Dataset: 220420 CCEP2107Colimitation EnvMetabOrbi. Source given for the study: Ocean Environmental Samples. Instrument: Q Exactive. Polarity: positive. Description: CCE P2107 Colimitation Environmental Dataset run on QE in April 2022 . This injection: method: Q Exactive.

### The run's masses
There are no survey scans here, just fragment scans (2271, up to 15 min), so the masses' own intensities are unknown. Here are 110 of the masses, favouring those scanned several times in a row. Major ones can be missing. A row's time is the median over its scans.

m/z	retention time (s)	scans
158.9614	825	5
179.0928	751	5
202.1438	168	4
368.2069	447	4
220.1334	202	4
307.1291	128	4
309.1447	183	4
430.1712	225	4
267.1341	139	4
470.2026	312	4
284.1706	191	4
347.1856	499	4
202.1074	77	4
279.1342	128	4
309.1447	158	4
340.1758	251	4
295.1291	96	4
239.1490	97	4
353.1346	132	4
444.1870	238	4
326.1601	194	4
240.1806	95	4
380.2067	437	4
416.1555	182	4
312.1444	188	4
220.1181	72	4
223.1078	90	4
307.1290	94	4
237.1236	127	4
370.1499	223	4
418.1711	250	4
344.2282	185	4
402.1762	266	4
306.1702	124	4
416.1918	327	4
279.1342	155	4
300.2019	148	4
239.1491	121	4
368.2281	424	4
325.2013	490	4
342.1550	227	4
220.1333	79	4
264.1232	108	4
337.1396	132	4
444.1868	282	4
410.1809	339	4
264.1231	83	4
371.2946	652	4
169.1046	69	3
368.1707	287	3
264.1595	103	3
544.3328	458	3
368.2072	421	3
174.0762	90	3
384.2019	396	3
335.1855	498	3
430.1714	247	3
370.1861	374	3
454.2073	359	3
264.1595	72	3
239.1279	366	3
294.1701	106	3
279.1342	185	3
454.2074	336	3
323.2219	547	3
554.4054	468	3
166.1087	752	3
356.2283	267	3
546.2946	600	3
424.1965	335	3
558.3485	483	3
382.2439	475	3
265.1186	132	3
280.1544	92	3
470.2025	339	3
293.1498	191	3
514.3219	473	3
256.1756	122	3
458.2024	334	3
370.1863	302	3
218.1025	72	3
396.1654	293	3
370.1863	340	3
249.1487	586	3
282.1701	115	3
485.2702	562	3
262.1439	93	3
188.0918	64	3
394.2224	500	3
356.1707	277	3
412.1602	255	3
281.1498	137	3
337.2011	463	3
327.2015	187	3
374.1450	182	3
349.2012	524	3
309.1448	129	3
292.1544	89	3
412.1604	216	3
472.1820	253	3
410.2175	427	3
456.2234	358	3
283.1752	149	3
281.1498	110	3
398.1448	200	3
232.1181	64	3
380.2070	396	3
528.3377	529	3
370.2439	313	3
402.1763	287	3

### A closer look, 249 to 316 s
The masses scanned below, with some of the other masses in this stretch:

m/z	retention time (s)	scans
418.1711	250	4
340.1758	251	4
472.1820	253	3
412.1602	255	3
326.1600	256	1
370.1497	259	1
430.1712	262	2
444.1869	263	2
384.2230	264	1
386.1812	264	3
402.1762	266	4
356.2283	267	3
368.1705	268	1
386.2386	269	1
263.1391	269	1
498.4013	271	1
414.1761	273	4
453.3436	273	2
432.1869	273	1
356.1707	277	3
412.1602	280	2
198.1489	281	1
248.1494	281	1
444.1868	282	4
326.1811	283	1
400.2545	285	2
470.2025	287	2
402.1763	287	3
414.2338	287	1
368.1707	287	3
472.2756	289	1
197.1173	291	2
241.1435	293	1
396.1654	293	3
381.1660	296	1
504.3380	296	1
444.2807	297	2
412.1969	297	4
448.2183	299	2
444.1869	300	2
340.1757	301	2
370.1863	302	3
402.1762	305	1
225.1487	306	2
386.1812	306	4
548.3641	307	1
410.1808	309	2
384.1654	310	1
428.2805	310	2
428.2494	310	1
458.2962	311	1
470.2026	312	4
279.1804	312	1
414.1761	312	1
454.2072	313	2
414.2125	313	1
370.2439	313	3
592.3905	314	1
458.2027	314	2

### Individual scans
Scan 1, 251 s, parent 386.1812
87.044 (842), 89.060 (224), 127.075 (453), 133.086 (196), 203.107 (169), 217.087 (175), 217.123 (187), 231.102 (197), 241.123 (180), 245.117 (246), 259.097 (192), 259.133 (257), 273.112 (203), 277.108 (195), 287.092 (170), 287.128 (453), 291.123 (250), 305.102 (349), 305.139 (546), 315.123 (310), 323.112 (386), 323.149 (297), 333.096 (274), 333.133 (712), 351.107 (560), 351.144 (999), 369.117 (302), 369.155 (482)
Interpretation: Ion C18H28NO8+, likely [M+NH4]+ of C18H24O8; structure open.
Peak assignments: m/z 87.044 C4H7O2+; m/z 89.060 C4H9O2+; m/z 127.075 C7H11O2+; m/z 133.086 C6H13O3+; m/z 203.107 C13H15O2+; m/z 217.123 C14H17O2+; m/z 241.123 C16H17O2+; m/z 245.117 C15H17O3+; m/z 259.097 C15H15O4+; m/z 259.133 C16H19O3+; m/z 273.112 C16H17O4+; m/z 277.108 C15H17O5+; m/z 287.092 C16H15O5+; m/z 287.128 C17H19O4+; m/z 291.123 C16H19O5+; m/z 305.102 C16H17O6+; m/z 305.139 C17H21O5+; m/z 315.123 C18H19O5+; m/z 323.112 C16H19O7+; m/z 323.149 C17H23O6+ (loss of CH5NO2); m/z 333.133 C18H21O6+ (loss of 2 H2O + NH3); m/z 351.144 C18H23O7+ (loss of H2O + NH3); m/z 369.155 C18H25O8+ (loss of NH3)

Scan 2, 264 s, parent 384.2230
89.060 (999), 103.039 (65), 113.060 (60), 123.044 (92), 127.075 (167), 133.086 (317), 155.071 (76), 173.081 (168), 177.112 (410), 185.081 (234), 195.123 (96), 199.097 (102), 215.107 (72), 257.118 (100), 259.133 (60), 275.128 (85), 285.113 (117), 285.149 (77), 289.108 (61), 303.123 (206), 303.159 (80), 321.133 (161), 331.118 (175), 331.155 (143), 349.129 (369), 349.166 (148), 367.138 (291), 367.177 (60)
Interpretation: Ion C16H34NO9+, likely [M+NH4]+ of C16H30O9; structure open.
Peak assignments: m/z 89.060 C4H9O2+; m/z 103.039 C4H7O3+; m/z 113.060 C6H9O2+; m/z 123.044 C7H7O2+; m/z 127.075 C7H11O2+; m/z 133.086 C6H13O3+; m/z 155.071 C8H11O3+; m/z 173.081 C8H13O4+; m/z 177.112 C8H17O4+; m/z 185.081 C9H13O4+; m/z 195.123 C8H19O5+; m/z 199.097 C10H15O4+

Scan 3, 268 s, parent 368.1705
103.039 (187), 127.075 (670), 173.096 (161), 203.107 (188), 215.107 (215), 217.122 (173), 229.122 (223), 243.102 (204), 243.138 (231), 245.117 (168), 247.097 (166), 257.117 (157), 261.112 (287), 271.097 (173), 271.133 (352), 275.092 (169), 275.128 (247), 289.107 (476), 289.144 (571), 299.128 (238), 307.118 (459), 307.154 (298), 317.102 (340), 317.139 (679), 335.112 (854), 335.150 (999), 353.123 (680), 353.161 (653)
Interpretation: Tentative composition C18H26NO7+.
Peak assignments: m/z 103.039 C4H7O3+; m/z 127.075 C7H11O2+; m/z 173.096 C12H13O+; m/z 203.107 C13H15O2+; m/z 215.107 C14H15O2+; m/z 217.122 C14H17O2+; m/z 229.122 C15H17O2+; m/z 243.102 C15H15O3+; m/z 243.138 C16H19O2+; m/z 245.117 C15H17O3+; m/z 247.097 C14H15O4+; m/z 257.117 C16H17O3+; m/z 261.112 C15H17O4+; m/z 271.097 C16H15O4+; m/z 271.133 C17H19O3+; m/z 275.092 C15H15O5+; m/z 275.128 C16H19O4+ (loss of C2H7NO3); m/z 289.107 C16H17O5+; m/z 289.144 C17H21O4+ (loss of CH5NO3); m/z 307.118 C16H19O6+ (loss of C2H7NO); m/z 307.154 C17H23O5+ (loss of CH3NO2)

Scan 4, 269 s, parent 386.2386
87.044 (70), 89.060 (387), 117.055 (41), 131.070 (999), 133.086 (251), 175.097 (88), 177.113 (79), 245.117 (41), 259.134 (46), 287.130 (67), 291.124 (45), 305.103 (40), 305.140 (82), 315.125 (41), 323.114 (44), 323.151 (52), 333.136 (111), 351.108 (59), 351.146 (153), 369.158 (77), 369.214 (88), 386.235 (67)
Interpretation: Ion C16H36NO9+, likely [M+NH4]+ of C16H32O9; structure open. A better scan would help confirm this.
Possible structures for C16H32O9 [M+NH4]+ (probability): COC(=O)CCOCCOCCOCCOCCOCCOCCO 0.24; not listed 0.76
Peak assignments: m/z 87.044 C4H7O2+; m/z 89.060 C4H9O2+; m/z 117.055 C5H9O3+; m/z 131.070 C6H11O3+; m/z 133.086 C6H13O3+; m/z 175.097 C8H15O4+; m/z 177.113 C8H17O4+; m/z 386.235 C16H36NO9+ (precursor)

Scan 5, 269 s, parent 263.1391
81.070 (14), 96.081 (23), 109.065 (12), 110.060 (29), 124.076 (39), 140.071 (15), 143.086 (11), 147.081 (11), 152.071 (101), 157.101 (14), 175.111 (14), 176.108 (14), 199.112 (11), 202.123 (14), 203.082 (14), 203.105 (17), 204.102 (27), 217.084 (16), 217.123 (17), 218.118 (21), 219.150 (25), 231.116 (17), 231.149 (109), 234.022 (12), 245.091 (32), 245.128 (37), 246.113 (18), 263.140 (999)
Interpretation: Tentative composition C14H19N2O3+. A better scan would help confirm this.
Peak assignments: m/z 81.070 C6H9+; m/z 96.081 C6H10N+; m/z 109.065 C7H9O+; m/z 110.060 C6H8NO+; m/z 124.076 C7H10NO+; m/z 140.071 C7H10NO2+; m/z 143.086 C11H11+; m/z 147.081 C10H11O+; m/z 152.071 C8H10NO2+; m/z 157.101 C12H13+; m/z 175.111 C12H15O+ (loss of C2H4N2O2); m/z 176.108 C11H14NO+ (loss of C3H5NO2); m/z 202.123 C13H16NO+ (loss of CH3NO2); m/z 203.082 C11H11N2O2+ (loss of C3H8O); m/z 204.102 C12H14NO2+ (loss of C2H5NO); m/z 218.118 C13H16NO2+ (loss of CH3NO); m/z 219.150 C13H19N2O+ (loss of CO2); m/z 245.128 C14H17N2O2+ (loss of H2O); m/z 246.113 C14H16NO3+ (loss of NH3); m/z 263.140 C14H19N2O3+ (precursor)

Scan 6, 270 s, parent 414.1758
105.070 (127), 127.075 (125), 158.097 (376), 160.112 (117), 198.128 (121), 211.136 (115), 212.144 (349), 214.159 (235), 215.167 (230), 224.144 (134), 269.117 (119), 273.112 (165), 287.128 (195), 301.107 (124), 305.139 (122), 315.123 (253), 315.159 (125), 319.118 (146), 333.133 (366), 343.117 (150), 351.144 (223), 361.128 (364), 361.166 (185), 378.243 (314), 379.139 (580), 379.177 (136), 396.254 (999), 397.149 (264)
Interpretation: Ion formula C19H28NO9+; adduct and structure open.
Peak assignments: m/z 105.070 C8H9+; m/z 127.075 C7H11O2+; m/z 158.097 C11H12N+; m/z 160.112 C11H14N+; m/z 198.128 C14H16N+; m/z 211.136 C15H17N+•; m/z 212.144 C15H18N+; m/z 214.159 C15H20N+; m/z 215.167 C15H21N+•; m/z 224.144 C16H18N+; m/z 269.117 C17H17O3+; m/z 273.112 C16H17O4+; m/z 287.128 C17H19O4+; m/z 301.107 C17H17O5+; m/z 305.139 C17H21O5+; m/z 315.123 C18H19O5+; m/z 319.118 C17H19O6+; m/z 333.133 C18H21O6+; m/z 343.117 C19H19O6+; m/z 351.144 C18H23O7+ (loss of CH5NO2); m/z 361.128 C19H21O7+ (loss of 2 H2O + NH3); m/z 379.139 C19H23O8+ (loss of H2O + NH3); m/z 397.149 C19H25O9+ (loss of NH3)

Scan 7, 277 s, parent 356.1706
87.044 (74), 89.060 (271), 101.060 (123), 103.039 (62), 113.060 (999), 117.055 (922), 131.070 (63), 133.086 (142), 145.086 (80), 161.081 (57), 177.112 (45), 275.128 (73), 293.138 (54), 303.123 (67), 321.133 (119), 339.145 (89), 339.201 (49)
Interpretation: Ion C17H26NO7+, likely [M+NH4]+ of C17H22O7; structure open. A better scan would help confirm this.
Peak assignments: m/z 87.044 C4H7O2+; m/z 89.060 C4H9O2+; m/z 101.060 C5H9O2+; m/z 103.039 C4H7O3+; m/z 113.060 C6H9O2+; m/z 117.055 C5H9O3+; m/z 131.070 C6H11O3+; m/z 133.086 C6H13O3+; m/z 145.086 C7H13O3+; m/z 161.081 C7H13O4+; m/z 177.112 C8H17O4+; m/z 275.128 C16H19O4+; m/z 293.138 C16H21O5+ (loss of CH5NO2); m/z 303.123 C17H19O5+ (loss of 2 H2O + NH3); m/z 321.133 C17H21O6+ (loss of H2O + NH3); m/z 339.145 C17H23O7+ (loss of NH3)

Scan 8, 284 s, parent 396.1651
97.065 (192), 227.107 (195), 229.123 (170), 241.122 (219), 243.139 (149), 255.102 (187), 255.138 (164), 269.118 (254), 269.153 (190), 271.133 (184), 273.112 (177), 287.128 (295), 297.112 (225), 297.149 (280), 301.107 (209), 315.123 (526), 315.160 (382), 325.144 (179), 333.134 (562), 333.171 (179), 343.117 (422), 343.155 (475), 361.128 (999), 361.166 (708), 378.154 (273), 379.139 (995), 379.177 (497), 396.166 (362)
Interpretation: Ion C19H26NO8+, likely [M+NH4]+ of C19H22O8; structure open.
Peak assignments: m/z 97.065 C6H9O+; m/z 227.107 C15H15O2+; m/z 229.123 C15H17O2+; m/z 241.122 C16H17O2+; m/z 243.139 C16H19O2+; m/z 255.102 C16H15O3+; m/z 255.138 C17H19O2+; m/z 269.118 C17H17O3+; m/z 269.153 C18H21O2+; m/z 271.133 C17H19O3+; m/z 273.112 C16H17O4+; m/z 287.128 C17H19O4+; m/z 297.112 C18H17O4+; m/z 301.107 C17H17O5+; m/z 315.123 C18H19O5+; m/z 333.134 C18H21O6+ (loss of CH5NO2); m/z 343.117 C19H19O6+ (loss of 2 H2O + NH3); m/z 361.128 C19H21O7+ (loss of H2O + NH3); m/z 379.139 C19H23O8+ (loss of NH3); m/z 396.166 C19H26NO8+ (precursor)

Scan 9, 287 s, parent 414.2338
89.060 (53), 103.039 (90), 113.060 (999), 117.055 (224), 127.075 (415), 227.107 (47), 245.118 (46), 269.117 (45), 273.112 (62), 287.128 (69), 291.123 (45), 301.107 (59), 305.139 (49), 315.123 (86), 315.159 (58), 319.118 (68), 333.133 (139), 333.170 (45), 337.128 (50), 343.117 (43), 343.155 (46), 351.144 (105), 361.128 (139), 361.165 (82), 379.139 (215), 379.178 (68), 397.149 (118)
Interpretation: Tentative composition C17H36NO10+.
Peak assignments: m/z 89.060 C4H9O2+; m/z 103.039 C4H7O3+; m/z 113.060 C6H9O2+; m/z 117.055 C5H9O3+; m/z 127.075 C7H11O2+; m/z 227.107 C15H15O2+

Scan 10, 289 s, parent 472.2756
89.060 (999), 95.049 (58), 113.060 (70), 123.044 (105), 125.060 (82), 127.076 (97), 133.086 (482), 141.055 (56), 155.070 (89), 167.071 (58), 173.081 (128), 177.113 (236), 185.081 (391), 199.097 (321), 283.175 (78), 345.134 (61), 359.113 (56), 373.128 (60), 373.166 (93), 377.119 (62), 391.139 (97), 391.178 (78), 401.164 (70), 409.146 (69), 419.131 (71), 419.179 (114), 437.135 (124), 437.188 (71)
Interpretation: Tentatively O=C(O)CCCCC(=O)OCCOCCOCCOCCOCCOCCOCCO or a related isomer (C20H38O11, [M+NH4]+). A better scan would help confirm this.
Possible structures for C20H38O11 [M+NH4]+ (probability): O=C(O)CCCCC(=O)OCCOCCOCCOCCOCCOCCOCCO 0.38; not listed 0.62
Peak assignments: m/z 89.060 C4H9O2+; m/z 95.049 C6H7O+; m/z 113.060 C6H9O2+; m/z 123.044 C7H7O2+; m/z 125.060 C7H9O2+; m/z 127.076 C7H11O2+; m/z 133.086 C6H13O3+; m/z 141.055 C7H9O3+; m/z 155.070 C8H11O3+; m/z 167.071 C9H11O3+; m/z 173.081 C8H13O4+; m/z 177.113 C8H17O4+; m/z 185.081 C9H13O4+; m/z 199.097 C10H15O4+; m/z 283.175 C12H27O7+

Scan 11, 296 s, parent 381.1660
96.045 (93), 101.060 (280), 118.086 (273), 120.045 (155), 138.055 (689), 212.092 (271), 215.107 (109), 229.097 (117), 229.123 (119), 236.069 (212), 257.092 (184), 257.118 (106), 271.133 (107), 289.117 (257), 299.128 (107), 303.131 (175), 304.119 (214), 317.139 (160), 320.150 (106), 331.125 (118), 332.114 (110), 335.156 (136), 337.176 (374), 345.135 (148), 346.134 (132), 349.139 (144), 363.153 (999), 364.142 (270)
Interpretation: Ion C18H25N2O7+, likely [M+H]+ of C18H24N2O7; structure open. A better scan would help confirm this.
Peak assignments: m/z 96.045 C5H6NO+; m/z 101.060 C5H9O2+; m/z 118.086 C5H12NO2+; m/z 120.045 C7H6NO+; m/z 138.055 C7H8NO2+; m/z 212.092 C10H14NO4+; m/z 215.107 C14H15O2+; m/z 229.097 C13H13N2O2+; m/z 229.123 C15H17O2+; m/z 236.069 C12H12O5+•; m/z 257.118 C16H17O3+; m/z 271.133 C17H19O3+; m/z 303.131 C13H21NO7+•; m/z 304.119 C16H18NO5+ (loss of C2H7NO2); m/z 320.150 C17H22NO5+ (loss of CH3NO2); m/z 332.114 C17H18NO6+; m/z 337.176 C17H25N2O5+ (loss of CO2)

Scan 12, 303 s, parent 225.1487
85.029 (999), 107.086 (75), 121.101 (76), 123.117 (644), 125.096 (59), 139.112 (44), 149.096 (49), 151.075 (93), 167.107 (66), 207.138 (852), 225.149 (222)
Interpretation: Ion C13H21O3+, likely [M+H]+ of C13H20O3; structure open.
Peak assignments: m/z 85.029 C4H5O2+; m/z 107.086 C8H11+; m/z 121.101 C9H13+; m/z 123.117 C9H15+; m/z 125.096 C8H13O+; m/z 139.112 C9H15O+ (loss of C4H6O2); m/z 149.096 C10H13O+ (loss of C3H8O2); m/z 151.075 C9H11O2+ (loss of C4H10O); m/z 167.107 C10H15O2+ (loss of C3H6O); m/z 207.138 C13H19O2+ (loss of H2O); m/z 225.149 C13H21O3+ (precursor)

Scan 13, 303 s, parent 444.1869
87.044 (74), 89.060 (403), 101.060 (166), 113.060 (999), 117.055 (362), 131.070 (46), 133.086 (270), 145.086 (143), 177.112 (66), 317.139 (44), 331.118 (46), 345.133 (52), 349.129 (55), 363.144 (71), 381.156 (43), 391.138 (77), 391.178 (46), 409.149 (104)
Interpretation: Ion C20H30NO10+, likely [M+NH4]+ of C20H26O10; structure open.
Peak assignments: m/z 87.044 C4H7O2+; m/z 89.060 C4H9O2+; m/z 101.060 C5H9O2+; m/z 113.060 C6H9O2+; m/z 117.055 C5H9O3+; m/z 131.070 C6H11O3+; m/z 133.086 C6H13O3+; m/z 145.086 C7H13O3+; m/z 177.112 C8H17O4+; m/z 317.139 C18H21O5+; m/z 331.118 C18H19O6+; m/z 345.133 C19H21O6+; m/z 349.129 C18H21O7+; m/z 363.144 C19H23O7+; m/z 391.138 C20H23O8+ (loss of 2 H2O + NH3); m/z 409.149 C20H25O9+ (loss of H2O + NH3)

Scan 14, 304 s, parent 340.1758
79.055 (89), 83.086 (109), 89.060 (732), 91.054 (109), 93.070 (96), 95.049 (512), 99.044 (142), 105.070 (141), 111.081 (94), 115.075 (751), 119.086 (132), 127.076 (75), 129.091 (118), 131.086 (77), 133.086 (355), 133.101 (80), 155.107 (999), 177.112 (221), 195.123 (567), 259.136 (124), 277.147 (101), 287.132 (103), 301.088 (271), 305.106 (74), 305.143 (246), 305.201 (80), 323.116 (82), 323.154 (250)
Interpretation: Ion C17H26NO6+, likely [M+NH4]+ of C17H22O6; structure open.
Peak assignments: m/z 79.055 C6H7+; m/z 83.086 C6H11+; m/z 89.060 C4H9O2+; m/z 91.054 C7H7+; m/z 93.070 C7H9+; m/z 95.049 C6H7O+; m/z 99.044 C5H7O2+; m/z 105.070 C8H9+; m/z 111.081 C7H11O+; m/z 115.075 C6H11O2+; m/z 119.086 C9H11+; m/z 127.076 C7H11O2+; m/z 129.091 C7H13O2+; m/z 131.086 C10H11+; m/z 133.086 C6H13O3+; m/z 133.101 C10H13+; m/z 155.107 C9H15O2+; m/z 177.112 C8H17O4+; m/z 195.123 C8H19O5+

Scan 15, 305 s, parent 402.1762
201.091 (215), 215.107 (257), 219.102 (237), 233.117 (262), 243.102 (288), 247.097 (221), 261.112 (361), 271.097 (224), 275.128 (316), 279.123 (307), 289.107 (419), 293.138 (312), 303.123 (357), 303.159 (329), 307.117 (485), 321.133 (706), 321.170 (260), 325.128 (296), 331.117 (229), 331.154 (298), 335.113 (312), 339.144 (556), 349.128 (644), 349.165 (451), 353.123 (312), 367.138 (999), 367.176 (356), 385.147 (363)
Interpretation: Ion C18H28NO9+, likely [M+NH4]+ of C18H24O9; structure open.
Peak assignments: m/z 201.091 C13H13O2+; m/z 215.107 C14H15O2+; m/z 219.102 C13H15O3+; m/z 233.117 C14H17O3+; m/z 243.102 C15H15O3+; m/z 261.112 C15H17O4+; m/z 271.097 C16H15O4+; m/z 275.128 C16H19O4+; m/z 279.123 C15H19O5+; m/z 289.107 C16H17O5+; m/z 293.138 C16H21O5+; m/z 303.123 C17H19O5+; m/z 307.117 C16H19O6+; m/z 321.133 C17H21O6+; m/z 325.128 C16H21O7+ (loss of C2H7NO2); m/z 331.117 C18H19O6+; m/z 335.113 C17H19O7+; m/z 339.144 C17H23O7+ (loss of CH5NO2); m/z 349.128 C18H21O7+ (loss of 2 H2O + NH3); m/z 353.123 C17H21O8+; m/z 367.138 C18H23O8+ (loss of H2O + NH3)

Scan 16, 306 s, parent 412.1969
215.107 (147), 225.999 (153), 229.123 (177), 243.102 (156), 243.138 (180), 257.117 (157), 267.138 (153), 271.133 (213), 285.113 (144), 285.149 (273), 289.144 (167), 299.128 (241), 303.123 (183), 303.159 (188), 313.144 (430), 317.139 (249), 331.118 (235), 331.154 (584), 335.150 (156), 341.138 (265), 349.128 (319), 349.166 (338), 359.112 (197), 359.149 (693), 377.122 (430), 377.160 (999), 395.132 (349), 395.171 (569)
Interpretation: Ion C20H30NO8+, likely [M+NH4]+ of C20H26O8; structure open.
Peak assignments: m/z 215.107 C14H15O2+; m/z 229.123 C15H17O2+; m/z 243.138 C16H19O2+; m/z 267.138 C18H19O2+; m/z 271.133 C17H19O3+; m/z 285.113 C17H17O4+; m/z 285.149 C18H21O3+; m/z 289.144 C17H21O4+; m/z 299.128 C18H19O4+; m/z 303.123 C17H19O5+; m/z 303.159 C18H23O4+; m/z 313.144 C19H21O4+; m/z 317.139 C18H21O5+; m/z 331.118 C18H19O6+; m/z 331.154 C19H23O5+; m/z 335.150 C18H23O6+ (loss of C2H7NO2); m/z 341.138 C20H21O5+; m/z 349.128 C18H21O7+; m/z 349.166 C19H25O6+ (loss of CH5NO2); m/z 359.149 C20H23O6+ (loss of 2 H2O + NH3); m/z 377.160 C20H25O7+ (loss of H2O + NH3); m/z 395.171 C20H27O8+ (loss of NH3)

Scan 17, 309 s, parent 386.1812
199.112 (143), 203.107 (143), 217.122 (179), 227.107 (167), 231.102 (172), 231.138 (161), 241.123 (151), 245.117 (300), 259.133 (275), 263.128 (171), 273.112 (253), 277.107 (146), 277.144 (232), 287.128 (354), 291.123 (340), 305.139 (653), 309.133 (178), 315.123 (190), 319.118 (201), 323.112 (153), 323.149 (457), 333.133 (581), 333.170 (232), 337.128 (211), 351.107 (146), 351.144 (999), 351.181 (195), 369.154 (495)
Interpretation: Ion C18H28NO8+, likely [M+NH4]+ of C18H24O8; structure open.
Peak assignments: m/z 199.112 C14H15O+; m/z 203.107 C13H15O2+; m/z 217.122 C14H17O2+; m/z 227.107 C15H15O2+; m/z 231.138 C15H19O2+; m/z 241.123 C16H17O2+; m/z 245.117 C15H17O3+; m/z 259.133 C16H19O3+; m/z 263.128 C15H19O4+; m/z 273.112 C16H17O4+; m/z 277.107 C15H17O5+; m/z 277.144 C16H21O4+; m/z 287.128 C17H19O4+; m/z 291.123 C16H19O5+; m/z 305.139 C17H21O5+; m/z 309.133 C16H21O6+ (loss of C2H7NO2); m/z 315.123 C18H19O5+; m/z 319.118 C17H19O6+; m/z 323.112 C16H19O7+; m/z 323.149 C17H23O6+ (loss of CH5NO2); m/z 333.133 C18H21O6+ (loss of 2 H2O + NH3); m/z 337.128 C17H21O7+; m/z 351.144 C18H23O7+ (loss of H2O + NH3); m/z 369.154 C18H25O8+ (loss of NH3)

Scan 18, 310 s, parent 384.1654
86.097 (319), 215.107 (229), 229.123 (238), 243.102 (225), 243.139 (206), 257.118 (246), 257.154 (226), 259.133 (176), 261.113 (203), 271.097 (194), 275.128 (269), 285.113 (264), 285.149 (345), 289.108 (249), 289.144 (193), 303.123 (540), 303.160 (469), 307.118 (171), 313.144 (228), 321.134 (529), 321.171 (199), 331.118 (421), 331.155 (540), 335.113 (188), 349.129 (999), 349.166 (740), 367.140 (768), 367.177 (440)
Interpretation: Ion formula C18H26NO8+; adduct and structure open.
Peak assignments: m/z 215.107 C14H15O2+; m/z 229.123 C15H17O2+; m/z 243.102 C15H15O3+; m/z 243.139 C16H19O2+; m/z 257.118 C16H17O3+; m/z 257.154 C17H21O2+; m/z 259.133 C16H19O3+; m/z 261.113 C15H17O4+; m/z 271.097 C16H15O4+; m/z 275.128 C16H19O4+; m/z 285.113 C17H17O4+; m/z 289.108 C16H17O5+; m/z 289.144 C17H21O4+ (loss of CH5NO4); m/z 303.123 C17H19O5+; m/z 307.118 C16H19O6+ (loss of C2H7NO2); m/z 321.134 C17H21O6+ (loss of CH5NO2); m/z 331.118 C18H19O6+ (loss of 2 H2O + NH3); m/z 335.113 C17H19O7+; m/z 349.129 C18H21O7+ (loss of H2O + NH3); m/z 367.140 C18H23O8+ (loss of NH3)

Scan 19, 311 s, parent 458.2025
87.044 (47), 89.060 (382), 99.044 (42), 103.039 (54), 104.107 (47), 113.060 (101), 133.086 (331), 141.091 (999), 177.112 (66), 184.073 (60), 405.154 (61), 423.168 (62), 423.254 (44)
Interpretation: Ion C21H32NO10+, likely [M+NH4]+ of C21H28O10; structure open.
Peak assignments: m/z 87.044 C4H7O2+; m/z 89.060 C4H9O2+; m/z 99.044 C5H7O2+; m/z 103.039 C4H7O3+; m/z 113.060 C6H9O2+; m/z 133.086 C6H13O3+; m/z 141.091 C8H13O2+; m/z 177.112 C8H17O4+; m/z 405.154 C21H25O8+ (loss of 2 H2O + NH3)

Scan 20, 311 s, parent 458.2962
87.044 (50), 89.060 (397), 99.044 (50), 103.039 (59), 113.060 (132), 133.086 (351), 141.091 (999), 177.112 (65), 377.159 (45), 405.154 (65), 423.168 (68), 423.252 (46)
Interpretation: Ion C20H44NO10+, likely [M+NH4]+ of C20H40O10; structure open.
Peak assignments: m/z 87.044 C4H7O2+; m/z 89.060 C4H9O2+; m/z 99.044 C5H7O2+; m/z 103.039 C4H7O3+; m/z 113.060 C6H9O2+; m/z 133.086 C6H13O3+; m/z 141.091 C8H13O2+; m/z 177.112 C8H17O4+

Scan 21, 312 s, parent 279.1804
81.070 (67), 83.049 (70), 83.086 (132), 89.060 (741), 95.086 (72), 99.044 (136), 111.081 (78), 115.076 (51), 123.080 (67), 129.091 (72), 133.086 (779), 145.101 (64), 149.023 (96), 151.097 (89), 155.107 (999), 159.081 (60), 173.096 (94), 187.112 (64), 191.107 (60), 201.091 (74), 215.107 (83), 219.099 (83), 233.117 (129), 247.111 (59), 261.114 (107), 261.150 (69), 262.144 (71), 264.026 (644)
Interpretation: Tentative composition C13H27O6+.

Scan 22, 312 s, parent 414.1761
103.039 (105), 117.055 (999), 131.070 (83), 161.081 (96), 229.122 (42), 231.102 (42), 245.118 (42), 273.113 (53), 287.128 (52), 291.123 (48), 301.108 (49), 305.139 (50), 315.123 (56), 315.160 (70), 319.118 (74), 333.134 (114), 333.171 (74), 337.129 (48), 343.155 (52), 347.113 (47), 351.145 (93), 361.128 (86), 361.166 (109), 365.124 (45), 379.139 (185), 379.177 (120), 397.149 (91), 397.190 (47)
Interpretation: Ion C19H28NO9+, likely [M+NH4]+ of C19H24O9; structure open.
Peak assignments: m/z 103.039 C4H7O3+; m/z 117.055 C5H9O3+; m/z 131.070 C6H11O3+; m/z 161.081 C7H13O4+; m/z 229.122 C15H17O2+; m/z 231.102 C14H15O3+; m/z 245.118 C15H17O3+; m/z 273.113 C16H17O4+; m/z 287.128 C17H19O4+; m/z 291.123 C16H19O5+; m/z 301.108 C17H17O5+; m/z 305.139 C17H21O5+; m/z 315.123 C18H19O5+; m/z 319.118 C17H19O6+; m/z 333.134 C18H21O6+; m/z 337.129 C17H21O7+ (loss of C2H7NO2); m/z 347.113 C18H19O7+; m/z 351.145 C18H23O7+ (loss of CH5NO2); m/z 361.128 C19H21O7+ (loss of 2 H2O + NH3); m/z 365.124 C18H21O8+; m/z 379.139 C19H23O8+ (loss of H2O + NH3); m/z 397.149 C19H25O9+ (loss of NH3)

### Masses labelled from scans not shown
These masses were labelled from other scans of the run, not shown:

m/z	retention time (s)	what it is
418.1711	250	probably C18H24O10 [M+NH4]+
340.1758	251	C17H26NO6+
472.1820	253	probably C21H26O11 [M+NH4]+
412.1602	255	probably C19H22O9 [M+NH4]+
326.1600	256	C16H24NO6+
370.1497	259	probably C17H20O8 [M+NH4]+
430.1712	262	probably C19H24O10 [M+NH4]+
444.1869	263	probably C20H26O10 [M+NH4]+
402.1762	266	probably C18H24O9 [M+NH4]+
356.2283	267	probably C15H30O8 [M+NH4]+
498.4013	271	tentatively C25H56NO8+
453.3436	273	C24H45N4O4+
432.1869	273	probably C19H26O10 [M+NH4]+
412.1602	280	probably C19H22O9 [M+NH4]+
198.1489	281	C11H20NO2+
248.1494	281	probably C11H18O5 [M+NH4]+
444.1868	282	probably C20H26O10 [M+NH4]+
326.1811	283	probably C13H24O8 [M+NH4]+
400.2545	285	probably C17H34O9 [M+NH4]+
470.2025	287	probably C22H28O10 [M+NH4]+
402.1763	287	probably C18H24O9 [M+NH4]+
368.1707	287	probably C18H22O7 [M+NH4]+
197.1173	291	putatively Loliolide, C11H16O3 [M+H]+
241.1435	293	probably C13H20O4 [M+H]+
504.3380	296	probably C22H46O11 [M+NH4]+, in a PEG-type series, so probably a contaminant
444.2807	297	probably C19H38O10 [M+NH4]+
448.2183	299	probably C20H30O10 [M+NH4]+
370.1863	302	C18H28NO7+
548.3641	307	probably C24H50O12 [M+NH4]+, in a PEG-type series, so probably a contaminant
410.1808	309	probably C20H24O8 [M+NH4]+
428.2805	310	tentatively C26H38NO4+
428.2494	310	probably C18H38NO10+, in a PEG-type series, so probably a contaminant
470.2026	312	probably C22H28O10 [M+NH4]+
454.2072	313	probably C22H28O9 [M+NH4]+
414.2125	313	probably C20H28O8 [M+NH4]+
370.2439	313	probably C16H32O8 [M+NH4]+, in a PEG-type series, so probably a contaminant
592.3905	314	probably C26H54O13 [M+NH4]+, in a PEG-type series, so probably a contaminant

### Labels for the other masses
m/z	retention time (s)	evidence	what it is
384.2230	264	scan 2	probably C16H30O9 [M+NH4]+
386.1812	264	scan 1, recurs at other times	probably C18H24O8 [M+NH4]+ (perhaps background, or a peak's tail)
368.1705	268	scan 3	tentatively C18H26NO7+
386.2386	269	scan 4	probably C16H32O9 [M+NH4]+, in a PEG-type series, so probably a contaminant
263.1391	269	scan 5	tentatively C14H19N2O3+
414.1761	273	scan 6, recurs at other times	C19H28NO9+ (perhaps background, or a peak's tail)
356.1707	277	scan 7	probably C17H22O7 [M+NH4]+
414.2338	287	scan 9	tentatively C17H36NO10+
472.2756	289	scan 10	tentatively O=C(O)CCCCC(=O)OCCOCCOCCOCCOCCOCCOCCO or an isomer, C20H38O11 [M+NH4]+, usually a lab contaminant
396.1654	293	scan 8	probably C19H22O8 [M+NH4]+
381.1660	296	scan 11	probably C18H24N2O7 [M+H]+
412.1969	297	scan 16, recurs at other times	probably C20H26O8 [M+NH4]+ (perhaps background, or a peak's tail)
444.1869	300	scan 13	probably C20H26O10 [M+NH4]+
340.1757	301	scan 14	probably C17H22O6 [M+NH4]+
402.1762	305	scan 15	probably C18H24O9 [M+NH4]+
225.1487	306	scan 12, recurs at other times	probably C13H20O3 [M+H]+ (perhaps background, or a peak's tail)
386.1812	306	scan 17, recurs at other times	probably C18H24O8 [M+NH4]+ (perhaps background, or a peak's tail)
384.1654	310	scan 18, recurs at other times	C18H26NO8+ (perhaps background, or a peak's tail)
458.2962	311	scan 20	probably C20H40O10 [M+NH4]+, in a PEG-type series, so probably a contaminant
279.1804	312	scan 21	tentatively C13H27O6+
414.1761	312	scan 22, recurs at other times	probably C19H24O9 [M+NH4]+ (perhaps background, or a peak's tail)
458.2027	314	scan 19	probably C21H28O10 [M+NH4]+